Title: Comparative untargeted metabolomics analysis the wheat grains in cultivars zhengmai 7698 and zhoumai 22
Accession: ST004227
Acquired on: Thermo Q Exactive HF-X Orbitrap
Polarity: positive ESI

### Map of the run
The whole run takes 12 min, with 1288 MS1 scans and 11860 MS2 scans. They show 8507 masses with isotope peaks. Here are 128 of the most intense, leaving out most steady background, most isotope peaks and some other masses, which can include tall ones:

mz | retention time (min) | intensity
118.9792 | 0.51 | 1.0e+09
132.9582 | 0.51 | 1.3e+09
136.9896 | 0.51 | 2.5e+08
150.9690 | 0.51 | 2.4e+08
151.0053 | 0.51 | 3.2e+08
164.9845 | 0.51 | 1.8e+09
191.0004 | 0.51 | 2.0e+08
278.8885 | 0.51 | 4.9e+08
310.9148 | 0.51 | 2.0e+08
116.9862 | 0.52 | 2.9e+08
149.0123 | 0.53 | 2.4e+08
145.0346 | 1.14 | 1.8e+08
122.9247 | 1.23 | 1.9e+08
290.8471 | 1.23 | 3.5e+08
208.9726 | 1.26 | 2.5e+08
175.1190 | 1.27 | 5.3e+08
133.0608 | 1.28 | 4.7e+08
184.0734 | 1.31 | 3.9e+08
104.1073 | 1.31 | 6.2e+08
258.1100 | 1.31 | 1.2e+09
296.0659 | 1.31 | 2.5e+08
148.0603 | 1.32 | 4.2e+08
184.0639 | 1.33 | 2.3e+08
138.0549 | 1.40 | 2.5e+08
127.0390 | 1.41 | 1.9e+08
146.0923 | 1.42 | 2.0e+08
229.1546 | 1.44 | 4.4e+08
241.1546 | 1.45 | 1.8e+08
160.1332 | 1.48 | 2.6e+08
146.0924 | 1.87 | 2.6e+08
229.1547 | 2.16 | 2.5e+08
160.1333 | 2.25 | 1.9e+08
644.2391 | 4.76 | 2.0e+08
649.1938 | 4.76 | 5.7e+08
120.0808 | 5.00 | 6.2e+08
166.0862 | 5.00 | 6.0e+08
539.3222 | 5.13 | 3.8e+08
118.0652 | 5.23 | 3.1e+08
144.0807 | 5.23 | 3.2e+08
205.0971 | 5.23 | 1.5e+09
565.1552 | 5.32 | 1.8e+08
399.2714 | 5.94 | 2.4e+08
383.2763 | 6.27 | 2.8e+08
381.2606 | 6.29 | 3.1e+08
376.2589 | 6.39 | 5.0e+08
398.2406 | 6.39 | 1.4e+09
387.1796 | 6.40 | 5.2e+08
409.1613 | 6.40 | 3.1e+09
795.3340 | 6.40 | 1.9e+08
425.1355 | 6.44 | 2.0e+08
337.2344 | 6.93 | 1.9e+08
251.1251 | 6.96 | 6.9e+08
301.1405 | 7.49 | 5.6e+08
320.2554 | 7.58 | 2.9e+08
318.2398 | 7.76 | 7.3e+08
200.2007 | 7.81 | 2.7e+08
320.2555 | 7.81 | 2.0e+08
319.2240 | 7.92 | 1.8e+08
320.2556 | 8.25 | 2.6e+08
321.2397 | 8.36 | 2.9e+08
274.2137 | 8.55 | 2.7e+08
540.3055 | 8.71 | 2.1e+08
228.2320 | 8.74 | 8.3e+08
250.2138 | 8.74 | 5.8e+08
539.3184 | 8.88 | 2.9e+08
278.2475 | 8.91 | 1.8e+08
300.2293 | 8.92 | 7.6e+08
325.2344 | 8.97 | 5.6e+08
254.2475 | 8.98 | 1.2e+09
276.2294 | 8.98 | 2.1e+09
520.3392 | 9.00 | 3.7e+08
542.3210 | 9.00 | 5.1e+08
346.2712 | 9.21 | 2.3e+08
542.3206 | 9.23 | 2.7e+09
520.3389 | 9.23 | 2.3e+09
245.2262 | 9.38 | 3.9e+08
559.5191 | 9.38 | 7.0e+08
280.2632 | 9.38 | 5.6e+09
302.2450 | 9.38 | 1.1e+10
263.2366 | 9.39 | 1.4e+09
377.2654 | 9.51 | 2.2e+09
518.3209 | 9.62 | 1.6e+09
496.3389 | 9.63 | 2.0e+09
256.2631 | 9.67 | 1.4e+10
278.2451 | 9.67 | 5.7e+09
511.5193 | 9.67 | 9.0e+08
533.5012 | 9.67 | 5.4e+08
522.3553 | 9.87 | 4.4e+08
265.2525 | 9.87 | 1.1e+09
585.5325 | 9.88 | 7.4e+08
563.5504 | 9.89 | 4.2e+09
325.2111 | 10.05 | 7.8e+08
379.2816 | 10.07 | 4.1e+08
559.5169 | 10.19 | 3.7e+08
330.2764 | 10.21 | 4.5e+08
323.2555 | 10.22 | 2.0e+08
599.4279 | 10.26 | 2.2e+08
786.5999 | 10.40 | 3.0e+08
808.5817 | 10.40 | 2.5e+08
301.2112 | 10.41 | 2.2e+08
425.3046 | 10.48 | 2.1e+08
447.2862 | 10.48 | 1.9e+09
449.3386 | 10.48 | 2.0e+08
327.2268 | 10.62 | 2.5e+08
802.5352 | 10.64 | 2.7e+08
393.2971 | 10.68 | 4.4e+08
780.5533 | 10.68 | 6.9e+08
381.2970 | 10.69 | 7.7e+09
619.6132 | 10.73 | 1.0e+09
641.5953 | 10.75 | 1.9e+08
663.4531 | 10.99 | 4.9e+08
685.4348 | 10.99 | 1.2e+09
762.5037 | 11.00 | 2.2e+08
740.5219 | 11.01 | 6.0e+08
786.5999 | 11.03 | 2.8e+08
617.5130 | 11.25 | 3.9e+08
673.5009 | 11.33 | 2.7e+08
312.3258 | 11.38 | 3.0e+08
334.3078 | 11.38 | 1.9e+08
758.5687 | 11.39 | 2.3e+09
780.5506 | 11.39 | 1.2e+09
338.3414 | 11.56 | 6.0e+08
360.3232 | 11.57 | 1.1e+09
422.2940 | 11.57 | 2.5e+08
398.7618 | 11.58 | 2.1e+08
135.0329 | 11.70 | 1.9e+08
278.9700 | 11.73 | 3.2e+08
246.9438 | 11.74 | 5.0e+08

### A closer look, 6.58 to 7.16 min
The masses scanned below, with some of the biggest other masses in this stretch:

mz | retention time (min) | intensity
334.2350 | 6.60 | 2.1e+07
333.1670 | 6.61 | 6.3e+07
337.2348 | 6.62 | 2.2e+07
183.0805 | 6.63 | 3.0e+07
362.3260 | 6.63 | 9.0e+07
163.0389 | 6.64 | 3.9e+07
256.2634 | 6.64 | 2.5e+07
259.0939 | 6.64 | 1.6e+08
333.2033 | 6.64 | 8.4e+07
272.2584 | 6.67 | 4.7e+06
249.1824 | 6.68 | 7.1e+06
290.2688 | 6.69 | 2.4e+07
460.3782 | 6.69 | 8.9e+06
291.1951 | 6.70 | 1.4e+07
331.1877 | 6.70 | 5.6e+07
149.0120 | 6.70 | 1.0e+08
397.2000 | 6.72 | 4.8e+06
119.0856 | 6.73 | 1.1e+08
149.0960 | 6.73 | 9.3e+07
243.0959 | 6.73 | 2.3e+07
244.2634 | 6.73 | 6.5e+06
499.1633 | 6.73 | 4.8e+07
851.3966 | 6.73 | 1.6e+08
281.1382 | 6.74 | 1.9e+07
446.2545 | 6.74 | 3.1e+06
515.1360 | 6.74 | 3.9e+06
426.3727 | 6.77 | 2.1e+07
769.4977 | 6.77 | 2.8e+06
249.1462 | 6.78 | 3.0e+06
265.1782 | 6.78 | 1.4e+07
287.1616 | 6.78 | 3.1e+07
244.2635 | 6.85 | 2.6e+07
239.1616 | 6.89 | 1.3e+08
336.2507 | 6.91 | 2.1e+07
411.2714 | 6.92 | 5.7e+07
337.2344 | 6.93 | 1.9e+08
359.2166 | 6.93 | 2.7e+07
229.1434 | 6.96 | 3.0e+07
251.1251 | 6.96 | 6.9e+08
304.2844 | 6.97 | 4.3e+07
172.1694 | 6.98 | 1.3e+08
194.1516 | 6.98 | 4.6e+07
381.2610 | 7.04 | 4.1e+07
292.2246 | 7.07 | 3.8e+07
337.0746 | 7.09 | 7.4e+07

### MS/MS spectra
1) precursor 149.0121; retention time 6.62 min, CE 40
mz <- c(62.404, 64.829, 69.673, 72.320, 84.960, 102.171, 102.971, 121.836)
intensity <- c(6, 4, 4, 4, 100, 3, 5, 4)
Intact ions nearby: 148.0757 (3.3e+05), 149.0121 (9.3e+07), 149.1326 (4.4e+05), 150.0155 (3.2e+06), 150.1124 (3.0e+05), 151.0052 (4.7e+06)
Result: Reads as calcium adduct ion (CaC3H9O4+). This scan alone may not settle the call.

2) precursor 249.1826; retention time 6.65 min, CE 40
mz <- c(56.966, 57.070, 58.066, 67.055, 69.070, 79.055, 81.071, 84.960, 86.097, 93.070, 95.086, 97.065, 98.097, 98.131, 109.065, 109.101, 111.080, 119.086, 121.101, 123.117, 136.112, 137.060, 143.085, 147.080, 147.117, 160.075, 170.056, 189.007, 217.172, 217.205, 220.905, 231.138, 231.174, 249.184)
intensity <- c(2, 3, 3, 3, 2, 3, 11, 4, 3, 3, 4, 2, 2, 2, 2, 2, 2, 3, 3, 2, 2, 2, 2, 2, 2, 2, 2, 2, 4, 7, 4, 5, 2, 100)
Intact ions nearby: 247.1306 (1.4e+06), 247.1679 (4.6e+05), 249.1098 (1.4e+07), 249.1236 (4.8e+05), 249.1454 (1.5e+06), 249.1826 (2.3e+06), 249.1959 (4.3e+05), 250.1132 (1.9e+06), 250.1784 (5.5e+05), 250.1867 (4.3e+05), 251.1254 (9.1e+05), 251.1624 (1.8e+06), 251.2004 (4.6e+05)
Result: By mass alone: 123.117 C9H15+, 109.101 C8H13+, 98.097 C6H12N+, 97.065 C6H9O+, 95.086 C7H11+, 86.097 C5H12N+, 81.071 C6H9+, 69.070 C5H9+, 67.055 C5H7+, 58.066 C3H8N+, 57.070 C4H9+. Commonly read as 86.097 (leucine or isoleucine immonium), though other structures fit. Formula: undetermined. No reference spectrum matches. The spectrum may be mixed.

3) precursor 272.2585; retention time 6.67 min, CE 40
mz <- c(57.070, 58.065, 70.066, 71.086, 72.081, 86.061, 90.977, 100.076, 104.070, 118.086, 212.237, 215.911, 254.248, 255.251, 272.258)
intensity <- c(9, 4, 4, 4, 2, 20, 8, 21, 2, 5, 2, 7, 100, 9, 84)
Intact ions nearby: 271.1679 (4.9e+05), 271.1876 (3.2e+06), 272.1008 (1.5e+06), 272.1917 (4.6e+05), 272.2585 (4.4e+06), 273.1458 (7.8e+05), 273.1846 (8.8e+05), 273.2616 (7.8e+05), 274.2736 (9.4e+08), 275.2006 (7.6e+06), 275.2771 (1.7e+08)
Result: Ion C16H34NO2+, likely [M+H]+ of C16H33NO2; structure open.
Structure candidates for C16H33NO2 [M+H]+, most likely first:
11% CCCCCCCCCCCCN1CCOC(O)C1 (in silico)
89% something else
Fragment ions:
57.070 C4H9+
58.065 C3H8N+
86.061 C4H8NO+
100.076 C5H10NO+
118.086 C5H12NO2+
254.248 C16H32NO+ loss of H2O
272.258 C16H34NO2+ precursor

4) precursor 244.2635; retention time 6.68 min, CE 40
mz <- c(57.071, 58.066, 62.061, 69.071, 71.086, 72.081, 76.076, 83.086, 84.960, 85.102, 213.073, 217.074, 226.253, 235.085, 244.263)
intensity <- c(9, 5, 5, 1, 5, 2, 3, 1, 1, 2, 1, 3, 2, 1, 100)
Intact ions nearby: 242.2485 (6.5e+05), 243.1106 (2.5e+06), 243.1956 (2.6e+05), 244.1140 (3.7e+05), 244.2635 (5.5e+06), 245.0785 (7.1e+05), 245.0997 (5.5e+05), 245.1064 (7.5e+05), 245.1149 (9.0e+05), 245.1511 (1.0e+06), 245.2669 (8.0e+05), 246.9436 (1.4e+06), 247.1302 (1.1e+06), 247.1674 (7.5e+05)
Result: Ion C15H34NO+, likely [M+H]+ of C15H33NO; structure open.
Fragment ions:
57.071 C4H9+
58.066 C3H8N+
62.061 C2H8NO+
69.071 C5H9+
71.086 C5H11+
72.081 C4H10N+
76.076 C3H10NO+
83.086 C6H11+
85.102 C6H13+
226.253 C15H32N+ loss of H2O
244.263 C15H34NO+ precursor

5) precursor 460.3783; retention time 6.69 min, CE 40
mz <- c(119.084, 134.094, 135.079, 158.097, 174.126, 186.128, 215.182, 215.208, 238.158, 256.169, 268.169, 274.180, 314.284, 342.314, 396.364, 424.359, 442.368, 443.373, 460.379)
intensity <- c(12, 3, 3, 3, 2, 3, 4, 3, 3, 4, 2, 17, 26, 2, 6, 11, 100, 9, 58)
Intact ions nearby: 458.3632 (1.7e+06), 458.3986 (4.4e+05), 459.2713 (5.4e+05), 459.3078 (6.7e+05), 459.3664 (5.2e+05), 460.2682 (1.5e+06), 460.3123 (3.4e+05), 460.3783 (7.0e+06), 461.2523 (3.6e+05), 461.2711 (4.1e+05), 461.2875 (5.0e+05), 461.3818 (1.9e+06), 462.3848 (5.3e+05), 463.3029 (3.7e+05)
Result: Ion C29H50NO3+, likely [M+H]+ of C29H49NO3; structure open.
Fragment ions:
274.180 C17H24NO2+
314.284 C22H36N+
396.364 C28H46N+ loss of CH2O2 + H2O
424.359 C29H46NO+ loss of 2 H2O
442.368 C29H48NO2+ loss of H2O
460.379 C29H50NO3+ precursor

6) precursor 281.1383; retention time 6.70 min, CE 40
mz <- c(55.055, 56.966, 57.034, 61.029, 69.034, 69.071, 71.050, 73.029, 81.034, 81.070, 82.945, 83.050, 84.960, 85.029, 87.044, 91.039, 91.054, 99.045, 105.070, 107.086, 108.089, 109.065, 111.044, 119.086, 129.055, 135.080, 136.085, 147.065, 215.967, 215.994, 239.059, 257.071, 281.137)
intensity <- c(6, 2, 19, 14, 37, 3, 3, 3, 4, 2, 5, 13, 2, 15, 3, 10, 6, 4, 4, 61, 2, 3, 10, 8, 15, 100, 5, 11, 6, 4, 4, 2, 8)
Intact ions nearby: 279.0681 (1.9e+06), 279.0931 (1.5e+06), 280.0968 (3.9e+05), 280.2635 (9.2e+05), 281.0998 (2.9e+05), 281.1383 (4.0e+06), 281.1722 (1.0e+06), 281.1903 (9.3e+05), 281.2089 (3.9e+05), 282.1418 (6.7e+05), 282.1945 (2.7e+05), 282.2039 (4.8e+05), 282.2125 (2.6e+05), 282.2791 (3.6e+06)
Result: Ion formula C15H21O5+; adduct and structure open.
Structure candidates for C15H22O6 [M+H-H2O]+, most likely first:
27% Cc1ccc(C2OC(CO)C(O)C(C(O)CO)O2)cc1C
9% Cc1ccc(C2OCC(O)C(C(O)C(O)CO)O2)cc1C
7% Cc1ccc(C2OCC(O)C(C(O)C(O)CO)O2)c(C)c1
57% something else
Fragment ions:
55.055 C4H7+
57.034 C3H5O+
61.029 C2H5O2+
69.034 C4H5O+
83.050 C5H7O+
85.029 C4H5O2+
91.039 C3H7O3+
91.054 C7H7+
99.045 C5H7O2+
107.086 C8H11+
111.044 C6H7O2+
119.086 C9H11+
129.055 C6H9O3+
135.080 C9H11O+
147.065 C6H11O4+
281.137 C15H21O5+ precursor

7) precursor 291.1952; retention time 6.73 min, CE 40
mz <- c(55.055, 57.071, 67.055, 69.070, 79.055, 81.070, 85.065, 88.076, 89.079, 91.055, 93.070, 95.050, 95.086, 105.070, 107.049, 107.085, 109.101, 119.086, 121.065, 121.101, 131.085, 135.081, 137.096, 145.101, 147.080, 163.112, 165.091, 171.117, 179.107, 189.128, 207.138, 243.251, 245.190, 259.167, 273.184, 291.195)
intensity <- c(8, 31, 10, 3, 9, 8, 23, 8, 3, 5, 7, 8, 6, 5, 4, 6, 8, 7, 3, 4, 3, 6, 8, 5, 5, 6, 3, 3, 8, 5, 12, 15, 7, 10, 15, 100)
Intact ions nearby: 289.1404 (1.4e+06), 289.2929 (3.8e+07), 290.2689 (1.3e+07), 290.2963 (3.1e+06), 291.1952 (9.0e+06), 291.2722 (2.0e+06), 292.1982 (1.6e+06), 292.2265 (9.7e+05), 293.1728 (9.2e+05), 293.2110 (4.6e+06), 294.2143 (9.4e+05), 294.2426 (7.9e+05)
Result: Ion formula C18H27O3+; adduct and structure open.
Fragment ions:
55.055 C4H7+
57.071 C4H9+
67.055 C5H7+
69.070 C5H9+
79.055 C6H7+
81.070 C6H9+
85.065 C5H9O+
91.055 C7H7+
93.070 C7H9+
95.050 C6H7O+
95.086 C7H11+
105.070 C8H9+
107.049 C7H7O+
107.085 C8H11+
109.101 C8H13+
119.086 C9H11+
121.065 C8H9O+
121.101 C9H13+
131.085 C10H11+
135.081 C9H11O+
137.096 C9H13O+
145.101 C11H13+
147.080 C10H11O+
163.112 C11H15O+
165.091 C10H13O2+
171.117 C13H15+
179.107 C11H15O2+
189.128 C13H17O+
207.138 C13H19O2+ loss of C5H8O
245.190 C17H25O+ loss of CH2O2
291.195 C18H27O3+ precursor

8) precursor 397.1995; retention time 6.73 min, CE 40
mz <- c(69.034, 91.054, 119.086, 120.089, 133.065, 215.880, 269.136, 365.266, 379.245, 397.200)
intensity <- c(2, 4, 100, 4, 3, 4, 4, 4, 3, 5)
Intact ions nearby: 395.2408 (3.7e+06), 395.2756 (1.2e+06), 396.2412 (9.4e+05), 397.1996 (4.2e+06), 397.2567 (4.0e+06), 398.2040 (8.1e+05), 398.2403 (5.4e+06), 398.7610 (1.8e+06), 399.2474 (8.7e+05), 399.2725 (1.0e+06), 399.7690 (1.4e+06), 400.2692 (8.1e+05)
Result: Ion formula C24H29O5+; adduct and structure open.
Structure candidates for C24H30O6 [M+H-H2O]+, most likely first:
21% Dimethyldibenzylidene sorbitol, Cc1ccc(C2OC3COC(c4ccc(C)c(C)c4)OC3C(C(O)CO)O2)cc1C
7% Cc1ccc(C)c(C2OC3COC(c4cc(C)ccc4C)OC3C(C(O)CO)O2)c1
72% something else
Fragment ions:
119.086 C9H11+
397.200 C24H29O5+ precursor

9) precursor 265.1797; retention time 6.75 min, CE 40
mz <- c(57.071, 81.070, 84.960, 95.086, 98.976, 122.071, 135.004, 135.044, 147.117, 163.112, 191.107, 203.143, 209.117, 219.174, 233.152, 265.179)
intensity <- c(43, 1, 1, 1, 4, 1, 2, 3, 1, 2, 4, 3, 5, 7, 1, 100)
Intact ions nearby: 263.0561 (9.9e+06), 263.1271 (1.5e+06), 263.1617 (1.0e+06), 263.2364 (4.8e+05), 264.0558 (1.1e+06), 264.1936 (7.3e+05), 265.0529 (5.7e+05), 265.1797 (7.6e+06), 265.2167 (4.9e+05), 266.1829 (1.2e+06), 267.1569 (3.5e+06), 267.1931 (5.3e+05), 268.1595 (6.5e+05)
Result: Ion formula C16H25O3+; adduct and structure open.
Fragment ions:
57.071 C4H9+
135.044 C8H7O2+
163.112 C11H15O+
191.107 C12H15O2+ loss of C4H10O
203.143 C14H19O+ loss of C2H6O2
209.117 C12H17O3+ loss of C4H8
219.174 C15H23O+ loss of CH2O2
265.179 C16H25O3+ precursor

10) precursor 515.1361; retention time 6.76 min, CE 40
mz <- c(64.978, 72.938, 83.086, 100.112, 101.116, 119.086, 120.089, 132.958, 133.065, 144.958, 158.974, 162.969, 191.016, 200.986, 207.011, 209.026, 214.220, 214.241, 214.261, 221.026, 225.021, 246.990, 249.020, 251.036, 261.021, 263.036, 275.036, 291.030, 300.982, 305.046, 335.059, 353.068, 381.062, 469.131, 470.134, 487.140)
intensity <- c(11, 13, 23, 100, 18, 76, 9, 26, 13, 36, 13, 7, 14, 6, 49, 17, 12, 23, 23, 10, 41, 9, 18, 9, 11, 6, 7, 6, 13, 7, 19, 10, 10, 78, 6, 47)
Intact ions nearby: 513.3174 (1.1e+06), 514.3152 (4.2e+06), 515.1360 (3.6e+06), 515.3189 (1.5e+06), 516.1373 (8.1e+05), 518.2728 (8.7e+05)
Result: Losses from the precursor: CH2O2 to 469.131. By mass alone: 119.086 C9H11+, 100.112 C6H14N+, 83.086 C6H11+. Formula: undetermined. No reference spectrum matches.

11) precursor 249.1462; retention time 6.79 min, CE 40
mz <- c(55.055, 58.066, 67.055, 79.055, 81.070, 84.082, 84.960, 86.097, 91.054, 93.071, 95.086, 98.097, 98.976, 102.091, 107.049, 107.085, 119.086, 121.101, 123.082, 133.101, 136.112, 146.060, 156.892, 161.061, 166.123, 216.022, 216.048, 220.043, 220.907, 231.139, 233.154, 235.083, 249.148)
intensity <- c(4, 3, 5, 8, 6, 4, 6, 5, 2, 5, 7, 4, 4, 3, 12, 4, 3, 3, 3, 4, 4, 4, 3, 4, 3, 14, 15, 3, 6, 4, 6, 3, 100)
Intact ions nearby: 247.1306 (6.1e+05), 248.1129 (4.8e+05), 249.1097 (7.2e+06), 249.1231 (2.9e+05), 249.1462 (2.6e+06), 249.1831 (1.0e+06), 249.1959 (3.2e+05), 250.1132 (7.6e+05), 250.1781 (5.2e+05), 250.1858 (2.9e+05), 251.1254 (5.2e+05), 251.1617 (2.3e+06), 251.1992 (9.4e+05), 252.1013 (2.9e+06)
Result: By mass alone: 121.101 C9H13+, 107.085 C8H11+, 98.097 C6H12N+, 95.086 C7H11+, 93.071 C7H9+, 86.097 C5H12N+, 84.082 C5H10N+, 81.070 C6H9+, 79.055 C6H7+, 67.055 C5H7+, 58.066 C3H8N+, 55.055 C4H7+. Commonly read as 86.097 (leucine or isoleucine immonium), 84.082 (lysine or pipecolate immonium), though other structures fit. Formula: undetermined. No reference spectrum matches. The spectrum may be mixed.

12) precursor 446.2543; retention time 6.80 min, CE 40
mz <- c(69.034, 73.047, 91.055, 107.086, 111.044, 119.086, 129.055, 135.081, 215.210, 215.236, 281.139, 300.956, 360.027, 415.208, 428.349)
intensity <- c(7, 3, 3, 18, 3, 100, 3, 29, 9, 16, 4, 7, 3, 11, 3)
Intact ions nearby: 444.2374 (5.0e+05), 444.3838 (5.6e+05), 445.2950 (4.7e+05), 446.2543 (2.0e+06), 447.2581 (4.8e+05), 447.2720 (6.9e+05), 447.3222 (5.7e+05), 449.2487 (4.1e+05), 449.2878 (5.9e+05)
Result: Ion C25H36NO6+, likely [M+NH4]+ of C25H32O6; structure open.
Structure candidates for C25H32O6 [M+NH4]+, most likely first:
13% Cc1ccc(C2OC(C(O)CO)C3OC(c4ccc(C)c(C)c4)OC(C)C3O2)cc1C
9% Cc1ccc(C2OC3COC(c4ccc(C(C)C)cc4)OC3C(C(O)CO)O2)cc1C
5% Cc1ccc(C2OCC3OC(c4ccc(C(C)C)cc4)OC(C(O)CO)C3O2)cc1C
73% something else
Fragment ions:
69.034 C4H5O+
107.086 C8H11+
119.086 C9H11+
135.081 C9H11O+
281.139 C15H21O5+

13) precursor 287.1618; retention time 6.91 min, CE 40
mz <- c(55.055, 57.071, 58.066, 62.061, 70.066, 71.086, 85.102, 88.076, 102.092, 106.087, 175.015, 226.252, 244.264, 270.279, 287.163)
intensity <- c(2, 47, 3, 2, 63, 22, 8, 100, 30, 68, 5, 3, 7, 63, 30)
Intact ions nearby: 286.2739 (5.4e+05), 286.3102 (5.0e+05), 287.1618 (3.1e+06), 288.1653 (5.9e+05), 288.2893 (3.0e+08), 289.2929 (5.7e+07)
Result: By mass alone: 106.087 C4H12NO2+, 102.092 C5H12NO+, 88.076 C4H10NO+, 85.102 C6H13+, 71.086 C5H11+, 70.066 C4H8N+, 57.071 C4H9+. Commonly read as 70.066 (proline immonium), though other structures fit. Formula: undetermined. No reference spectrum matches.

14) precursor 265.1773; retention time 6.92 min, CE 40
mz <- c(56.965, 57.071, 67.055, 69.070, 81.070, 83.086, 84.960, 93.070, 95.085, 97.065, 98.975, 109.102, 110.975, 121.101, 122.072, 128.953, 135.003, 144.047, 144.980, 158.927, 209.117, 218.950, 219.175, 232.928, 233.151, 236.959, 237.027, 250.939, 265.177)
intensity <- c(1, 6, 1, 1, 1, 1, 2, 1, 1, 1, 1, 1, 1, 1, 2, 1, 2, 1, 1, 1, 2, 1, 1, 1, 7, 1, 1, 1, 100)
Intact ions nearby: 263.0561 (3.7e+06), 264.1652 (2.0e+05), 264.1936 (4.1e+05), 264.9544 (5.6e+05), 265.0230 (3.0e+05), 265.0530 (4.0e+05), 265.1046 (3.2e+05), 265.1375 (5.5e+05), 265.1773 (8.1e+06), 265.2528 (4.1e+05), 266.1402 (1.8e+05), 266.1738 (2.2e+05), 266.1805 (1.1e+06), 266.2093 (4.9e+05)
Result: Tentative composition C14H26NaO3+.
Fragment ions:
57.071 C4H9+
67.055 C5H7+
69.070 C5H9+
81.070 C6H9+
83.086 C6H11+
93.070 C7H9+
95.085 C7H11+
97.065 C6H9O+
109.102 C8H13+
121.101 C9H13+
233.151 C13H22NaO2+ loss of CH4O
265.177 C14H26NaO3+ precursor

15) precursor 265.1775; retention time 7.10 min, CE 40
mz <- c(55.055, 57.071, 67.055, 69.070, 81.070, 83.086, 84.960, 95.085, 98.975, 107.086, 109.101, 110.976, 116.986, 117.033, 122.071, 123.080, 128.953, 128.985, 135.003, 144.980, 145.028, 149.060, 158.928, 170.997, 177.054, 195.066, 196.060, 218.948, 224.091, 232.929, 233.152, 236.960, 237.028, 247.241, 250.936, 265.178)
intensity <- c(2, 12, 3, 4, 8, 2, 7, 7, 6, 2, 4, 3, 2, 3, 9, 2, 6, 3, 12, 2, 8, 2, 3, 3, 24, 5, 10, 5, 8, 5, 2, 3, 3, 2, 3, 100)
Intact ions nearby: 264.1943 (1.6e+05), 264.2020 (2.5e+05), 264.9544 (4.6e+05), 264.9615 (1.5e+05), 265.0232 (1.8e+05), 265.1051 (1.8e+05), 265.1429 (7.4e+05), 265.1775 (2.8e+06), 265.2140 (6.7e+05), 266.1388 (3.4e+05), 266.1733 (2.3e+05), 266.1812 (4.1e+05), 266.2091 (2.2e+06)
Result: Tentative composition C14H26NaO3+. This scan alone may not settle the call.

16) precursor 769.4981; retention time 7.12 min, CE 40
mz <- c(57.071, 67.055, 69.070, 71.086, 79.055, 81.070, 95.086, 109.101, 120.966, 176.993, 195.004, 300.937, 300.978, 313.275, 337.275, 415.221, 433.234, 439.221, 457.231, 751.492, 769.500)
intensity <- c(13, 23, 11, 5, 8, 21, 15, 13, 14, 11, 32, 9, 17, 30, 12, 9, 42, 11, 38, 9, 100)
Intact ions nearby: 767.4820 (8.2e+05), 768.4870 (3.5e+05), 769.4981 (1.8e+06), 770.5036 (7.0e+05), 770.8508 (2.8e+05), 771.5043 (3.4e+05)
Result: Tentative composition C40H75NaO10P+.
Fragment ions:
57.071 C4H9+
67.055 C5H7+
69.070 C5H9+
71.086 C5H11+
79.055 C6H7+
81.070 C6H9+
95.086 C7H11+
109.101 C8H13+
176.993 C3H7NaO5P+
195.004 C3H9NaO6P+
313.275 C19H37O3+
337.275 C21H37O3+
433.234 C19H39NaO7P+
439.221 C21H37NaO6P+
751.492 C40H73NaO9P+ loss of H2O
769.500 C40H75NaO10P+ precursor

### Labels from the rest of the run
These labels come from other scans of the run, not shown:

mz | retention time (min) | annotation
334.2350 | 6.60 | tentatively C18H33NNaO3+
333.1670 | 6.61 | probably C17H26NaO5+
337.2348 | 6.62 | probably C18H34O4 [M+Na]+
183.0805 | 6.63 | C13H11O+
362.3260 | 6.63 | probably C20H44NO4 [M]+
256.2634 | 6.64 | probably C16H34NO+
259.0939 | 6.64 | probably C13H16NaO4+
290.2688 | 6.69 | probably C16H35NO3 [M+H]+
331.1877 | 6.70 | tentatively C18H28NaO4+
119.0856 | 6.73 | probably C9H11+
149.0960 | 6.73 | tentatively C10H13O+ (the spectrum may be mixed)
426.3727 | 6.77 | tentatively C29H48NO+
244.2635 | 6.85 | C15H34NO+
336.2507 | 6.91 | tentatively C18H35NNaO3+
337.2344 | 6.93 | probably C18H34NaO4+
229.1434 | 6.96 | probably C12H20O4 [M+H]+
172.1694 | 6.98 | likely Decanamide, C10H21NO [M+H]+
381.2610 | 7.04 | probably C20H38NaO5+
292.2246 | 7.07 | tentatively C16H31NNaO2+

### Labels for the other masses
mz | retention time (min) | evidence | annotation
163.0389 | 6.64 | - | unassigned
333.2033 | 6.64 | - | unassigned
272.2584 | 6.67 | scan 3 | probably C16H33NO2 [M+H]+
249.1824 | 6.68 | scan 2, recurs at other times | unassigned (perhaps background, or a peak's tail)
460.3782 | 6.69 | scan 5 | probably C29H49NO3 [M+H]+
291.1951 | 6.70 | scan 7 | C18H27O3+
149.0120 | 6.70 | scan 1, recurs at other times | probably a calcium adduct ion (perhaps background, or a peak's tail)
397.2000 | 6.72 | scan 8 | C24H29O5+
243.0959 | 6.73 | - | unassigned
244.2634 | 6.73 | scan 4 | probably C15H33NO [M+H]+
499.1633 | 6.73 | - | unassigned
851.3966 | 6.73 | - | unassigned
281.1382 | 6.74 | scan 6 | C15H21O5+
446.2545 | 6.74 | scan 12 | probably C25H32O6 [M+NH4]+
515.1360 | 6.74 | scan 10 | unassigned
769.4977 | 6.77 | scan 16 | tentatively C40H75NaO10P+
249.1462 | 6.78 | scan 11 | unassigned
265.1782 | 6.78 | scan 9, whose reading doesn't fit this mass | unassigned
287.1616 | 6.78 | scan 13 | unassigned
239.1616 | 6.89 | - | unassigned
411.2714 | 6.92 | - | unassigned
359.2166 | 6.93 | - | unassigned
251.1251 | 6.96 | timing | probably [M+Na]+ of the molecule that gives 229.1434 (C12H20O4)
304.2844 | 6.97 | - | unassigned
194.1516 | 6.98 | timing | probably [M+Na]+ of the molecule that gives 172.1694 (likely Decanamide)
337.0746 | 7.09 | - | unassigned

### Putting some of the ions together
- At 6.96 min, 2 masses probably come from one molecule, C12H20O4: 229.1434 [M+H]+ and 251.1251 [M+Na]+.
- At 6.98 min, 2 masses probably come from one molecule, likely Decanamide (C10H21NO): 172.1694 [M+H]+ and 194.1516 [M+Na]+.